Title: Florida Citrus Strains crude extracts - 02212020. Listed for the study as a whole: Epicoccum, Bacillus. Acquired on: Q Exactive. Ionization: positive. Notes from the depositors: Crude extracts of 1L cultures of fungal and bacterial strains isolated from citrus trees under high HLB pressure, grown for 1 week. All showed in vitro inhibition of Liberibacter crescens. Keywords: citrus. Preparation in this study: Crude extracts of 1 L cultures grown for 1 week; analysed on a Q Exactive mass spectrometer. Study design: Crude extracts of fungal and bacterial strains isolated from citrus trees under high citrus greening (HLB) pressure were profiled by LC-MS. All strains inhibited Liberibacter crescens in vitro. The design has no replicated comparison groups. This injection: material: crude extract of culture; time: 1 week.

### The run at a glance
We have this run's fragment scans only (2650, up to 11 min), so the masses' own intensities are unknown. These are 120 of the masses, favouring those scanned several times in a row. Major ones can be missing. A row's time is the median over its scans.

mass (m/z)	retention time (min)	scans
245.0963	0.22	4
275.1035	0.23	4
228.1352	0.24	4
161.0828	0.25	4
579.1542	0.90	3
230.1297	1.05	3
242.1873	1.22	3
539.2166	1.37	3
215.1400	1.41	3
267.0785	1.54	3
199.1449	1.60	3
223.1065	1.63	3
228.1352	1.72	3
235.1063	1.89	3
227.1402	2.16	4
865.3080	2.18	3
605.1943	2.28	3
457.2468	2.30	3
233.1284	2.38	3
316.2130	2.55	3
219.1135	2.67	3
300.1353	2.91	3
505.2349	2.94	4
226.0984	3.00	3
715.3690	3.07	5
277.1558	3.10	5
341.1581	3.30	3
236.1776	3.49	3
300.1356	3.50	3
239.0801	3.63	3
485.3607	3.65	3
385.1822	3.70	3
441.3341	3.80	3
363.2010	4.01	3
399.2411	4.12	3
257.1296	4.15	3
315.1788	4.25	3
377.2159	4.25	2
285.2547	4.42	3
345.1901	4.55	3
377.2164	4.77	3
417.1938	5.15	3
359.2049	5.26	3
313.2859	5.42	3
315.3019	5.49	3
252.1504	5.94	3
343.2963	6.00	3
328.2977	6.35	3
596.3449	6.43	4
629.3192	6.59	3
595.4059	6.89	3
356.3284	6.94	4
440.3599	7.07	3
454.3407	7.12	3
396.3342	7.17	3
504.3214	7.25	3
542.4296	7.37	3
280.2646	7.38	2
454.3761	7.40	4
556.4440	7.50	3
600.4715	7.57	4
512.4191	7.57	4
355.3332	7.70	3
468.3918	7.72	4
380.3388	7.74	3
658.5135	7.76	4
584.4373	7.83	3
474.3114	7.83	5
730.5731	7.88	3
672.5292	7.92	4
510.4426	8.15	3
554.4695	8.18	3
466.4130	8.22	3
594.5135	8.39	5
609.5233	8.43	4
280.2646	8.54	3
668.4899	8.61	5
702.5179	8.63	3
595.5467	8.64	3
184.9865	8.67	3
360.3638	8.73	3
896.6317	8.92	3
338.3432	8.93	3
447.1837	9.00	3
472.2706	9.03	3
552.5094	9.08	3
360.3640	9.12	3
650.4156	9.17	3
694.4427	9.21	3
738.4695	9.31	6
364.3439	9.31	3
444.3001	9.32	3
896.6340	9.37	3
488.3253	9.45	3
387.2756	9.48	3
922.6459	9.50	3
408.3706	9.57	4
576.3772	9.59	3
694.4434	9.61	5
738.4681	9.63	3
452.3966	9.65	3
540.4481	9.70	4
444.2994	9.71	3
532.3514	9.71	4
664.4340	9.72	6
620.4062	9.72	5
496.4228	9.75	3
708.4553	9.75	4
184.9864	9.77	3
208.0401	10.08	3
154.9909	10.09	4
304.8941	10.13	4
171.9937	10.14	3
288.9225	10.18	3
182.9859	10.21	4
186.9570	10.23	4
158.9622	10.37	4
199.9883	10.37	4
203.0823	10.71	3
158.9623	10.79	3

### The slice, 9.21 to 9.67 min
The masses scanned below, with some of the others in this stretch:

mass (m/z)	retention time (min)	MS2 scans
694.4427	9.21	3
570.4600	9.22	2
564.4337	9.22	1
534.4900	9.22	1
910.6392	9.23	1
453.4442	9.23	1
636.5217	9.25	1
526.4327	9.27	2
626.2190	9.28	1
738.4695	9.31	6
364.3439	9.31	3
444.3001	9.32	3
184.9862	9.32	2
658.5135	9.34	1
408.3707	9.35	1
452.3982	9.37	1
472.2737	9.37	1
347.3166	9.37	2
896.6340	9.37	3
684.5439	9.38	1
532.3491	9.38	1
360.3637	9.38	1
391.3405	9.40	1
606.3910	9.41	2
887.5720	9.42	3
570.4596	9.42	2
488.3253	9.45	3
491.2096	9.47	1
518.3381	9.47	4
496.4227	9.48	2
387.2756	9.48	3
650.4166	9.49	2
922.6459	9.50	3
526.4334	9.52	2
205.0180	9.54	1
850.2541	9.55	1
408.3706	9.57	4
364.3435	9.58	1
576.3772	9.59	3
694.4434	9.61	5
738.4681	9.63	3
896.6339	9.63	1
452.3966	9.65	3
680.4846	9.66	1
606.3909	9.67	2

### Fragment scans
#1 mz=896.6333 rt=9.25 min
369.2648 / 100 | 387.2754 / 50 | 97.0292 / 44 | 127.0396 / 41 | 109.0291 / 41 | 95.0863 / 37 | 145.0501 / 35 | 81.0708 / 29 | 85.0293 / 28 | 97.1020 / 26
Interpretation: Assigned ions: 387.2754 C21H39O6+, 369.2648 C21H37O5+. Level 3: DGDG 31:0 | C46H86O15 | [M+NH4]+.

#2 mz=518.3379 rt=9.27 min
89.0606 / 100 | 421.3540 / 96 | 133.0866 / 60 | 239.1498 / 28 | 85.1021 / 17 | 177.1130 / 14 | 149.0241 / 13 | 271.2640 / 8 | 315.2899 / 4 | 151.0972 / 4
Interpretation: Fragments: 421.3540 C23H49O6+, 239.1498 C10H23O6+, 133.0866 C6H13O3+, 89.0606 C4H9O2+. [M+NH4]+ of C23H48O9S; probably CCCCCCCCCCCCCOCCOCCOCCOCCOCCOS(=O)(=O)O or a near isomer. (p = 0.70) Likely class: Organic sulfuric acids and derivatives.

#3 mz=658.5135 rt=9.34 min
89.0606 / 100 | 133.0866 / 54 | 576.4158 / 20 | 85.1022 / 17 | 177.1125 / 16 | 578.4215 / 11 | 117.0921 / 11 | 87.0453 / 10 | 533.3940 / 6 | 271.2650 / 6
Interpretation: Assigned product ions: 133.0866 C6H13O3+, 89.0606 C4H9O2+, 85.1022 C6H13+. Ion formula C33H72NO11+; adduct and structure open. (p = 0.90)

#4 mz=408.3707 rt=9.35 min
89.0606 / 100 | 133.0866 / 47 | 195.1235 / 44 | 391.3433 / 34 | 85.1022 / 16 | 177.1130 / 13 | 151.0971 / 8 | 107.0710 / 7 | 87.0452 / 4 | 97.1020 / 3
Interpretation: Assigned product ions: 391.3433 C22H47O5+, 195.1235 C8H19O5+. Tentatively 2-[2-[2-(2-tetradecoxyethoxy)ethoxy]ethoxy]ethanol, CCCCCCCCCCCCCCOCCOCCOCCOCCO or a related isomer (C22H46O5, [M+NH4]+). (p = 0.51).
Structure candidates for C22H46O5 [M+NH4]+, most likely first:
- 2-[2-[2-(2-tetradecoxyethoxy)ethoxy]ethoxy]ethanol, CCCCCCCCCCCCCCOCCOCCOCCOCCO, p=48%
- something else, p=52%

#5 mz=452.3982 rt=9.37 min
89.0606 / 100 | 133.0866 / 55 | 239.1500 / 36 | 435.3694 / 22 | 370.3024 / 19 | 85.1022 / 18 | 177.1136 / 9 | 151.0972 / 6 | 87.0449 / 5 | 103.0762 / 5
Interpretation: Fragments: 435.3694 C24H51O6+, 239.1500 C10H23O6+, 151.0972 C6H15O4+, 103.0762 C5H11O2+, 87.0449 C4H7O2+, 85.1022 C6H13+. Tentatively CCCCCCCCCCCCCCOCCOCCOCCOCCOCCO or a related isomer (C24H50O6, [M+NH4]+). (p = 0.52).
Structure candidates for C24H50O6 [M+NH4]+, most likely first:
- CCCCCCCCCCCCCCOCCOCCOCCOCCOCCO, p=33%
- something else, p=67%

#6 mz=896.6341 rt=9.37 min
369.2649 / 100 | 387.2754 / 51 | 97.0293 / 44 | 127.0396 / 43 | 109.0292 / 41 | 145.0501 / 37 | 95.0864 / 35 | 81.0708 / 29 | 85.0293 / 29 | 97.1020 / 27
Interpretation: Fragment formulas: 387.2754 C21H39O6+, 369.2649 C21H37O5+, 145.0501 C6H9O4+, 127.0396 C6H7O3+, 109.0292 C6H5O2+, 97.0293 C5H5O2+. Ion C46H90NO15+, likely [M+NH4]+ of C46H86O15; structure open. (p = 0.87)

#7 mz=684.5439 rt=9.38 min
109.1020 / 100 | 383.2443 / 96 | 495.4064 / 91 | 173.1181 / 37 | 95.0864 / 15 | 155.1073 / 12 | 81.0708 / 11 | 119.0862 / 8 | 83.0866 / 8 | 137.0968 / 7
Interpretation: Assigned product ions: 495.4064 C30H55O5+, 383.2443 C21H35O6+, 173.1181 C9H17O3+, 155.1073 C9H15O2+, 109.1020 C8H13+, 95.0864 C7H11+. Tentative composition C39H74NO8+.

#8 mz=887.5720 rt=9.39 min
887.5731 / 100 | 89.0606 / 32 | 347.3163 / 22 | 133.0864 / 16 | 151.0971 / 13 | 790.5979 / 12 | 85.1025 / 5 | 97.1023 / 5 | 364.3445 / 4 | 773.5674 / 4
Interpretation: Low-mass fragments fit 133.0864 C6H13O3+, 97.1023 C7H13+, 89.0606 C4H9O2+. Possible markers: 133.0864 (polyethylene glycol unit), 89.0606 (polyethylene glycol unit).

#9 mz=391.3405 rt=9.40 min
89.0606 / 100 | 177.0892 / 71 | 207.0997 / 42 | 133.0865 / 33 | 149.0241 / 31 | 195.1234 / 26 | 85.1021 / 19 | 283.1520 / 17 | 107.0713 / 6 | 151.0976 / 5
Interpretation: Low-mass fragments fit 151.0976 C6H15O4+, 133.0865 C6H13O3+, 107.0713 C4H11O3+, 89.0606 C4H9O2+, 85.1021 C6H13+. Possible markers: 133.0865 (polyethylene glycol unit), 89.0606 (polyethylene glycol unit).

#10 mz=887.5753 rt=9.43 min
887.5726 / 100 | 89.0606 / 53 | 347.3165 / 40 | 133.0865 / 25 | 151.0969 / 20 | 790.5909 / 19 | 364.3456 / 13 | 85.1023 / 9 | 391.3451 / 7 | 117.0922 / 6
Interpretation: Low-mass fragments fit 133.0865 C6H13O3+, 117.0922 C6H13O2+, 89.0606 C4H9O2+. Possible markers: 133.0865 (polyethylene glycol unit), 89.0606 (polyethylene glycol unit).

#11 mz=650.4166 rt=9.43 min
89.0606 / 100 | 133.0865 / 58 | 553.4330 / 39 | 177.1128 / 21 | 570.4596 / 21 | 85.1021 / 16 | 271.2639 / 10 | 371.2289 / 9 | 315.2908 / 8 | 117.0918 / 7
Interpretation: Fragment formulas: 553.4330 C29H61O9+, 177.1128 C8H17O4+, 133.0865 C6H13O3+, 89.0606 C4H9O2+. Tentatively CCCCCCCCCCCCCOCCOCCOCCOCCOCCOCCOCCOCCOS(=O)(=O)O or a related isomer (C29H60O12S, [M+NH4]+). (p = 0.51).
Structure candidates for C29H60O12S [M+NH4]+, most likely first:
- CCCCCCCCCCCCCOCCOCCOCCOCCOCCOCCOCCOCCOS(=O)(=O)O, p=40%
- something else, p=60%

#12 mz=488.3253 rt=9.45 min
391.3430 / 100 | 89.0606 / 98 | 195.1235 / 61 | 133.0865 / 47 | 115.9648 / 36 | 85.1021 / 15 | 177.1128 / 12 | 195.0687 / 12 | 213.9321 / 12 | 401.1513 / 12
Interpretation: Low-mass fragments fit 133.0865 C6H13O3+, 89.0606 C4H9O2+, 85.1021 C6H13+. Possible markers: 133.0865 (polyethylene glycol unit), 89.0606 (polyethylene glycol unit).

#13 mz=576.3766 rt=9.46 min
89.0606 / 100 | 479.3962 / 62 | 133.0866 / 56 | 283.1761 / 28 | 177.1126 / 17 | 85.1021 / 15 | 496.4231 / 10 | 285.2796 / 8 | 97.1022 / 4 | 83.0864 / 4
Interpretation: Assigned ions: 479.3962 C26H55O7+, 89.0606 C4H9O2+. Tentatively CCCCCCCCCCCCCCOCCOCCOCCOCCOCCOCCOS(=O)(=O)O or a related isomer (C26H54O10S, [M+NH4]+). (p = 0.53)

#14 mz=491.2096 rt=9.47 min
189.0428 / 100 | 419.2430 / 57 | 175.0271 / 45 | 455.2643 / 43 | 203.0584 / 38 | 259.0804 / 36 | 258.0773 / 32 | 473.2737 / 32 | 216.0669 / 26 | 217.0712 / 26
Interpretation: Unassigned.

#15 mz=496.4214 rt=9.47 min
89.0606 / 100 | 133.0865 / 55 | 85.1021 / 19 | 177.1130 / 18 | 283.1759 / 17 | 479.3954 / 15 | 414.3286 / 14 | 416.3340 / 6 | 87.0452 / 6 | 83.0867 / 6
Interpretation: Assigned ions: 283.1759 C12H27O7+, 85.1021 C6H13+. Tentatively 3,6,9,12,15,18-Hexaoxadotriacontan-1-ol, CCCCCCCCCCCCCCOCCOCCOCCOCCOCCOCCO or a related isomer (C26H54O7, [M+NH4]+). (p = 0.52).
Structure candidates for C26H54O7 [M+NH4]+, most likely first:
- 3,6,9,12,15,18-Hexaoxadotriacontan-1-ol, CCCCCCCCCCCCCCOCCOCCOCCOCCOCCOCCO, p=40%
- something else, p=60%

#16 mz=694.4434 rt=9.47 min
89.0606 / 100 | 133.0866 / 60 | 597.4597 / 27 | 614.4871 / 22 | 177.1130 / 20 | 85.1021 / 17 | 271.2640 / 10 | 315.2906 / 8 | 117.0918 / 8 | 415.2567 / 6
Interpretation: Assigned product ions: 597.4597 C31H65O10+, 133.0866 C6H13O3+, 89.0606 C4H9O2+. Tentatively CCCCCCCCCCCCCOCCOCCOCCOCCOCCOCCOCCOCCOCCOS(=O)(=O)O or a related isomer (C31H64O13S, [M+NH4]+). (p = 0.51).
Structure candidates for C31H64O13S [M+NH4]+, most likely first:
- CCCCCCCCCCCCCOCCOCCOCCOCCOCCOCCOCCOCCOCCOS(=O)(=O)O, p=35%
- something else, p=65%

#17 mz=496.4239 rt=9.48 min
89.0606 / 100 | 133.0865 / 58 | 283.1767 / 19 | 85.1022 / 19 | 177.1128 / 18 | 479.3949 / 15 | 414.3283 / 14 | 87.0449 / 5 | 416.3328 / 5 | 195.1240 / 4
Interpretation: Tentatively 3,6,9,12,15,18-Hexaoxadotriacontan-1-ol, CCCCCCCCCCCCCCOCCOCCOCCOCCOCCOCCO or a related isomer (C26H54O7, [M+NH4]+). This scan alone may not settle the call. (p = 0.54)

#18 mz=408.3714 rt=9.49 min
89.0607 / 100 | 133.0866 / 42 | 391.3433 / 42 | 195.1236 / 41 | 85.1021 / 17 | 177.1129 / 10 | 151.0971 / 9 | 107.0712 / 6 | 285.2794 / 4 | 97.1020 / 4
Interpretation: Peaks explained: 391.3433 C22H47O5+, 195.1236 C8H19O5+. Tentatively 2-[2-[2-(2-tetradecoxyethoxy)ethoxy]ethoxy]ethanol, CCCCCCCCCCCCCCOCCOCCOCCOCCO or a related isomer (C22H46O5, [M+NH4]+). (p = 0.51).
Structure candidates for C22H46O5 [M+NH4]+, most likely first:
- 2-[2-[2-(2-tetradecoxyethoxy)ethoxy]ethoxy]ethanol, CCCCCCCCCCCCCCOCCOCCOCCOCCO, p=48%
- something else, p=52%

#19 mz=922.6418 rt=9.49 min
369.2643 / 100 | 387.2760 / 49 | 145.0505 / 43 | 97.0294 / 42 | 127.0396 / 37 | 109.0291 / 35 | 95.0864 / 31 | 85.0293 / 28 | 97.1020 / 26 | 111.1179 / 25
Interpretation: Low-mass fragments fit 145.0505 C6H9O4+, 127.0396 C6H7O3+, 109.0291 C6H5O2+, 97.0294 C5H5O2+, 95.0864 C7H11+.

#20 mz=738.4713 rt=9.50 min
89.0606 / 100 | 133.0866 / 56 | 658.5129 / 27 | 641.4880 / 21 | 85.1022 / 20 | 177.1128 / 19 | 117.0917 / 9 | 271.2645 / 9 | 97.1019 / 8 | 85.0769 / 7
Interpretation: Fragment formulas: 133.0866 C6H13O3+, 89.0606 C4H9O2+. Tentatively CCCCCCCCCCCCCOCCOCCOCCOCCOCCOCCOCCOCCOCCOCCOS(=O)(=O)O or a related isomer (C33H68O14S, [M+NH4]+). (p = 0.50).
Structure candidates for C33H68O14S [M+NH4]+, most likely first:
- CCCCCCCCCCCCCOCCOCCOCCOCCOCCOCCOCCOCCOCCOCCOS(=O)(=O)O, p=34%
- something else, p=66%

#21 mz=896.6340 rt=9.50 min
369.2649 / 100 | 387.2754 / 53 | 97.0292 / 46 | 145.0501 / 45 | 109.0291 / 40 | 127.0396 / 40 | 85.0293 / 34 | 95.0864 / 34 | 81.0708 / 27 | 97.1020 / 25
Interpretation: Ion C46H90NO15+, likely [M+NH4]+ of C46H86O15; structure open. (p = 0.87)

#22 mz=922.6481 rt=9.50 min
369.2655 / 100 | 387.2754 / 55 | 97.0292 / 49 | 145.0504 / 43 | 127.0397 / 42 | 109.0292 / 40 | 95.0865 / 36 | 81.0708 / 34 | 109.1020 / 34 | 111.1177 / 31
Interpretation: Low-mass fragments fit 145.0504 C6H9O4+, 127.0397 C6H7O3+, 109.0292 C6H5O2+, 97.0292 C5H5O2+, 95.0865 C7H11+.

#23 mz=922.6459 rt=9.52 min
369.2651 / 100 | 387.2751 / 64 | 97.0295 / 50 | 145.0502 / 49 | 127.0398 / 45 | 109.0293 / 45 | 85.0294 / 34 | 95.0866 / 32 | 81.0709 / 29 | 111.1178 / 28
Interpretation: Low-mass fragments fit 127.0398 C6H7O3+, 109.0293 C6H5O2+, 97.0295 C5H5O2+, 95.0866 C7H11+, 85.0294 C4H5O2+.

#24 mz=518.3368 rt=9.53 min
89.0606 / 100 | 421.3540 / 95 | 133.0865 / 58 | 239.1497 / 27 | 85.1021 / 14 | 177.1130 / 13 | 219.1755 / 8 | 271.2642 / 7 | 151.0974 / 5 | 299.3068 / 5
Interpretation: Fragment formulas: 421.3540 C23H49O6+, 89.0606 C4H9O2+. [M+NH4]+ of C23H48O9S; probably CCCCCCCCCCCCCOCCOCCOCCOCCOCCOS(=O)(=O)O or a near isomer. (p = 0.70) Likely class: Organic sulfuric acids and derivatives.

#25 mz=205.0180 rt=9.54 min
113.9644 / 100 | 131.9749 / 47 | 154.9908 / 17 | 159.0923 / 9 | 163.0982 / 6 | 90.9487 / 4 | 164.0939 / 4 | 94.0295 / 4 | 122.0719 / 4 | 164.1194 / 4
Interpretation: Reads as iron adduct ion (FeC7H9N4+). (p = 0.77)

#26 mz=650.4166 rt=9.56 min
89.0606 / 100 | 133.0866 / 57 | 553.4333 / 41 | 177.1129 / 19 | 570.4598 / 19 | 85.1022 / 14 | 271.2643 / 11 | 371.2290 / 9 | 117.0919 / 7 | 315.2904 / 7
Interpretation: Peaks explained: 553.4333 C29H61O9+, 271.2643 C17H35O2+, 177.1129 C8H17O4+, 133.0866 C6H13O3+, 89.0606 C4H9O2+, 85.1022 C6H13+. Tentatively CCCCCCCCCCCCCOCCOCCOCCOCCOCCOCCOCCOCCOS(=O)(=O)O or a related isomer (C29H60O12S, [M+NH4]+). (p = 0.51).
Structure candidates for C29H60O12S [M+NH4]+, most likely first:
- CCCCCCCCCCCCCOCCOCCOCCOCCOCCOCCOCCOCCOS(=O)(=O)O, p=40%
- something else, p=60%

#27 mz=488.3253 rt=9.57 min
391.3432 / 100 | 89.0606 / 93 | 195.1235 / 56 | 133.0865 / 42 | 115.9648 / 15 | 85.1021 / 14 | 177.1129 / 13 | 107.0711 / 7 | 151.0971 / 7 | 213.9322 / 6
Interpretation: Tentatively CCCCCCCCCCCCCCOCCOCCOCCOCCOS(=O)(=O)O or a related isomer (C22H46O8S, [M+NH4]+). This scan alone may not settle the call. (p = 0.53)

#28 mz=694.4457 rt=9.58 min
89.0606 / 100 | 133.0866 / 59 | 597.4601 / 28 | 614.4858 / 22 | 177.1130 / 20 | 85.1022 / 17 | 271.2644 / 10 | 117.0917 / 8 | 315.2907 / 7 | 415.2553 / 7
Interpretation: Peaks explained: 133.0866 C6H13O3+, 89.0606 C4H9O2+. Tentatively CCCCCCCCCCCCCOCCOCCOCCOCCOCCOCCOCCOCCOCCOS(=O)(=O)O or a related isomer (C31H64O13S, [M+NH4]+). (p = 0.50).
Structure candidates for C31H64O13S [M+NH4]+, most likely first:
- CCCCCCCCCCCCCOCCOCCOCCOCCOCCOCCOCCOCCOCCOS(=O)(=O)O, p=35%
- something else, p=65%

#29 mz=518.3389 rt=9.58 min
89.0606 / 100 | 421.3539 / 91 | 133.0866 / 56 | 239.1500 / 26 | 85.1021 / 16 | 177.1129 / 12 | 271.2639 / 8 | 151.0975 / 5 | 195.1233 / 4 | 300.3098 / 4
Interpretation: Fragments: 421.3539 C23H49O6+, 239.1500 C10H23O6+, 177.1129 C8H17O4+, 133.0866 C6H13O3+, 89.0606 C4H9O2+, 85.1021 C6H13+. [M+NH4]+ of C23H48O9S; probably CCCCCCCCCCCCCOCCOCCOCCOCCOCCOS(=O)(=O)O or a near isomer. (p = 0.70)

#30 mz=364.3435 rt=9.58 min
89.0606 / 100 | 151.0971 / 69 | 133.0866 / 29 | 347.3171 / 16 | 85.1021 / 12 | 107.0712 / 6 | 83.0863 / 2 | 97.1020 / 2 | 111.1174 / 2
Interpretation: Assigned product ions: 347.3171 C20H43O4+, 151.0971 C6H15O4+, 85.1021 C6H13+. Tentatively 2-[2-(2-tetradecoxyethoxy)ethoxy]ethanol, CCCCCCCCCCCCCCOCCOCCOCCO or a related isomer (C20H42O4, [M+NH4]+). (p = 0.53).
Structure candidates for C20H42O4 [M+NH4]+, most likely first:
- 2-[2-(2-tetradecoxyethoxy)ethoxy]ethanol, CCCCCCCCCCCCCCOCCOCCOCCO, p=44%
- something else, p=56%

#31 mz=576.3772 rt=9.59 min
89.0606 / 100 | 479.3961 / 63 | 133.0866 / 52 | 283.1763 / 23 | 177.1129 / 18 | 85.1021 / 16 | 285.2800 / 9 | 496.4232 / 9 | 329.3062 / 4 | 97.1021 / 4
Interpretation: Assigned ions: 479.3961 C26H55O7+, 283.1763 C12H27O7+, 133.0866 C6H13O3+, 89.0606 C4H9O2+. Tentatively CCCCCCCCCCCCCCOCCOCCOCCOCCOCCOCCOS(=O)(=O)O or a related isomer (C26H54O10S, [M+NH4]+). (p = 0.54)

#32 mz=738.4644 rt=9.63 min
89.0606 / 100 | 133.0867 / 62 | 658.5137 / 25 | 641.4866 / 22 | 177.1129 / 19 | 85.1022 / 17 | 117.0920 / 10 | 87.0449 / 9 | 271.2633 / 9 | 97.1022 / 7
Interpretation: Low-mass fragments fit 133.0867 C6H13O3+, 117.0920 C6H13O2+, 89.0606 C4H9O2+, 87.0449 C4H7O2+, 85.1022 C6H13+. Possible markers: 133.0867 (polyethylene glycol unit), 89.0606 (polyethylene glycol unit).

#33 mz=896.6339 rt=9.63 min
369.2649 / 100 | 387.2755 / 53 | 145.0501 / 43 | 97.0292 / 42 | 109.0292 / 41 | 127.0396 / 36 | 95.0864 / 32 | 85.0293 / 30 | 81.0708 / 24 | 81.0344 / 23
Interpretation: Assigned ions: 387.2755 C21H39O6+, 369.2649 C21H37O5+, 145.0501 C6H9O4+. Ion C46H90NO15+, likely [M+NH4]+ of C46H86O15; structure open. (p = 0.87)

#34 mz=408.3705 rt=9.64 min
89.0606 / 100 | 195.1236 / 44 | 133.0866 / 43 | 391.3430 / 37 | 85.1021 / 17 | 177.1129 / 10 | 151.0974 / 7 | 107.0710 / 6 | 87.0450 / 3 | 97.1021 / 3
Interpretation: Assigned product ions: 391.3430 C22H47O5+, 195.1236 C8H19O5+. Tentatively 2-[2-[2-(2-tetradecoxyethoxy)ethoxy]ethoxy]ethanol, CCCCCCCCCCCCCCOCCOCCOCCOCCO or a related isomer (C22H46O5, [M+NH4]+). (p = 0.52).
Structure candidates for C22H46O5 [M+NH4]+, most likely first:
- 2-[2-[2-(2-tetradecoxyethoxy)ethoxy]ethoxy]ethanol, CCCCCCCCCCCCCCOCCOCCOCCOCCO, p=48%
- something else, p=52%

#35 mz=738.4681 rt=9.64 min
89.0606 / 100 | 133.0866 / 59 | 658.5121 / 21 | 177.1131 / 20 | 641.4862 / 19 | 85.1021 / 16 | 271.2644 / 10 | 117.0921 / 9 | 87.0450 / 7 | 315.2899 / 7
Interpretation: Assigned ions: 641.4862 C33H69O11+, 177.1131 C8H17O4+, 133.0866 C6H13O3+, 89.0606 C4H9O2+. Tentatively CCCCCCCCCCCCCOCCOCCOCCOCCOCCOCCOCCOCCOCCOCCOS(=O)(=O)O or a related isomer (C33H68O14S, [M+NH4]+). (p = 0.51).
Structure candidates for C33H68O14S [M+NH4]+, most likely first:
- CCCCCCCCCCCCCOCCOCCOCCOCCOCCOCCOCCOCCOCCOCCOS(=O)(=O)O, p=34%
- something else, p=66%

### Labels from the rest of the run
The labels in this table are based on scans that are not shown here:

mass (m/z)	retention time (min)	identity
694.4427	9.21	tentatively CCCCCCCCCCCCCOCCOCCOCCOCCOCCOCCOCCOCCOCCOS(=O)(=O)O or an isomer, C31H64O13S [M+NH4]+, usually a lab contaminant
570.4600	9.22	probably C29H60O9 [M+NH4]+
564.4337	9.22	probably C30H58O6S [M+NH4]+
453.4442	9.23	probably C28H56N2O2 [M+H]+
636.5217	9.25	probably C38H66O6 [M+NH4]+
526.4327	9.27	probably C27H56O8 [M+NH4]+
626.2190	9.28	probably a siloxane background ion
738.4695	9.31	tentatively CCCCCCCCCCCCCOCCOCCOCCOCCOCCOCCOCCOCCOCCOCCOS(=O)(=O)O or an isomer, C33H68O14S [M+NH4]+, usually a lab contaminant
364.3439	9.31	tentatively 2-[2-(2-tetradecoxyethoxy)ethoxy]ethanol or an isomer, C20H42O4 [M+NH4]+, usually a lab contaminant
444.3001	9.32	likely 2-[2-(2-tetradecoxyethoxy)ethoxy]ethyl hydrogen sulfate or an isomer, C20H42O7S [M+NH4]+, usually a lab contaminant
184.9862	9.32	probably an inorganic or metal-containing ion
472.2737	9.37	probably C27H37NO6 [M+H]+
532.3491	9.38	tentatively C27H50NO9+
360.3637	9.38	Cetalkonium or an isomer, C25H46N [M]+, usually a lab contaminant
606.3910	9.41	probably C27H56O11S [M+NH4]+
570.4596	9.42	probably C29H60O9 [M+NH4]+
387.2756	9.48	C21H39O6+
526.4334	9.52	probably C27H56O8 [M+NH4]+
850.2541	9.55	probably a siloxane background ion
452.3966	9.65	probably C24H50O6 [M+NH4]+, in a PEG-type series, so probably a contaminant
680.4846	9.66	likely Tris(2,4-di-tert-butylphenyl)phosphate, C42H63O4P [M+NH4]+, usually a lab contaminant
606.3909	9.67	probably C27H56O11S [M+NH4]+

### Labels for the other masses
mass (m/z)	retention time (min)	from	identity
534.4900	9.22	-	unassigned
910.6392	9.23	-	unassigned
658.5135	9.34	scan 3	C33H72NO11+
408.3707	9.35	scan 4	tentatively 2-[2-[2-(2-tetradecoxyethoxy)ethoxy]ethoxy]ethanol or an isomer, C22H46O5 [M+NH4]+, usually a lab contaminant
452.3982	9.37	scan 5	tentatively CCCCCCCCCCCCCCOCCOCCOCCOCCOCCO or an isomer, C24H50O6 [M+NH4]+, usually a lab contaminant
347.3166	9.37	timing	probably [M+H]+ of the molecule that gives 364.3439 (tentatively 2-[2-(2-tetradecoxyethoxy)ethoxy]ethanol or an isomer), usually a lab contaminant
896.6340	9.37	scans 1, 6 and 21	DGDG 31:0, C46H86O15 [M+NH4]+
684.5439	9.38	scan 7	tentatively C39H74NO8+
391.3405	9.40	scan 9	unassigned
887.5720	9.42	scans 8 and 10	unassigned
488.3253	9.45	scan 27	tentatively CCCCCCCCCCCCCCOCCOCCOCCOCCOS(=O)(=O)O or an isomer, C22H46O8S [M+NH4]+, usually a lab contaminant
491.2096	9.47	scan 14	unassigned
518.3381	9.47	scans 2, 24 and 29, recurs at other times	likely CCCCCCCCCCCCCOCCOCCOCCOCCOCCOS(=O)(=O)O or an isomer, C23H48O9S [M+NH4]+, usually a lab contaminant (perhaps background, or a peak's tail)
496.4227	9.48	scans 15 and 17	tentatively 3,6,9,12,15,18-Hexaoxadotriacontan-1-ol or an isomer, C26H54O7 [M+NH4]+, usually a lab contaminant
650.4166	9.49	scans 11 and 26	tentatively CCCCCCCCCCCCCOCCOCCOCCOCCOCCOCCOCCOCCOS(=O)(=O)O or an isomer, C29H60O12S [M+NH4]+, usually a lab contaminant
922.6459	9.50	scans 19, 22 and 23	unassigned
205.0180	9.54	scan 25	probably an iron adduct ion
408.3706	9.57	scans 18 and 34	tentatively 2-[2-[2-(2-tetradecoxyethoxy)ethoxy]ethoxy]ethanol or an isomer, C22H46O5 [M+NH4]+, usually a lab contaminant
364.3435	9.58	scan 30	tentatively 2-[2-(2-tetradecoxyethoxy)ethoxy]ethanol or an isomer, C20H42O4 [M+NH4]+, usually a lab contaminant
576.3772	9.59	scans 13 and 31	tentatively CCCCCCCCCCCCCCOCCOCCOCCOCCOCCOCCOS(=O)(=O)O or an isomer, C26H54O10S [M+NH4]+, usually a lab contaminant
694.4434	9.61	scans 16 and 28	tentatively CCCCCCCCCCCCCOCCOCCOCCOCCOCCOCCOCCOCCOCCOS(=O)(=O)O or an isomer, C31H64O13S [M+NH4]+, usually a lab contaminant
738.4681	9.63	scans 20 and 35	tentatively CCCCCCCCCCCCCOCCOCCOCCOCCOCCOCCOCCOCCOCCOCCOS(=O)(=O)O or an isomer, C33H68O14S [M+NH4]+, usually a lab contaminant
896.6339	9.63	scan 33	probably C46H86O15 [M+NH4]+

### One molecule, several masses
- At 9.31 min, 2 masses probably come from one molecule, tentatively 2-[2-(2-tetradecoxyethoxy)ethoxy]ethanol or an isomer (C20H42O4), usually a lab contaminant: 364.3439 [M+NH4]+ and 347.3166 [M+H]+.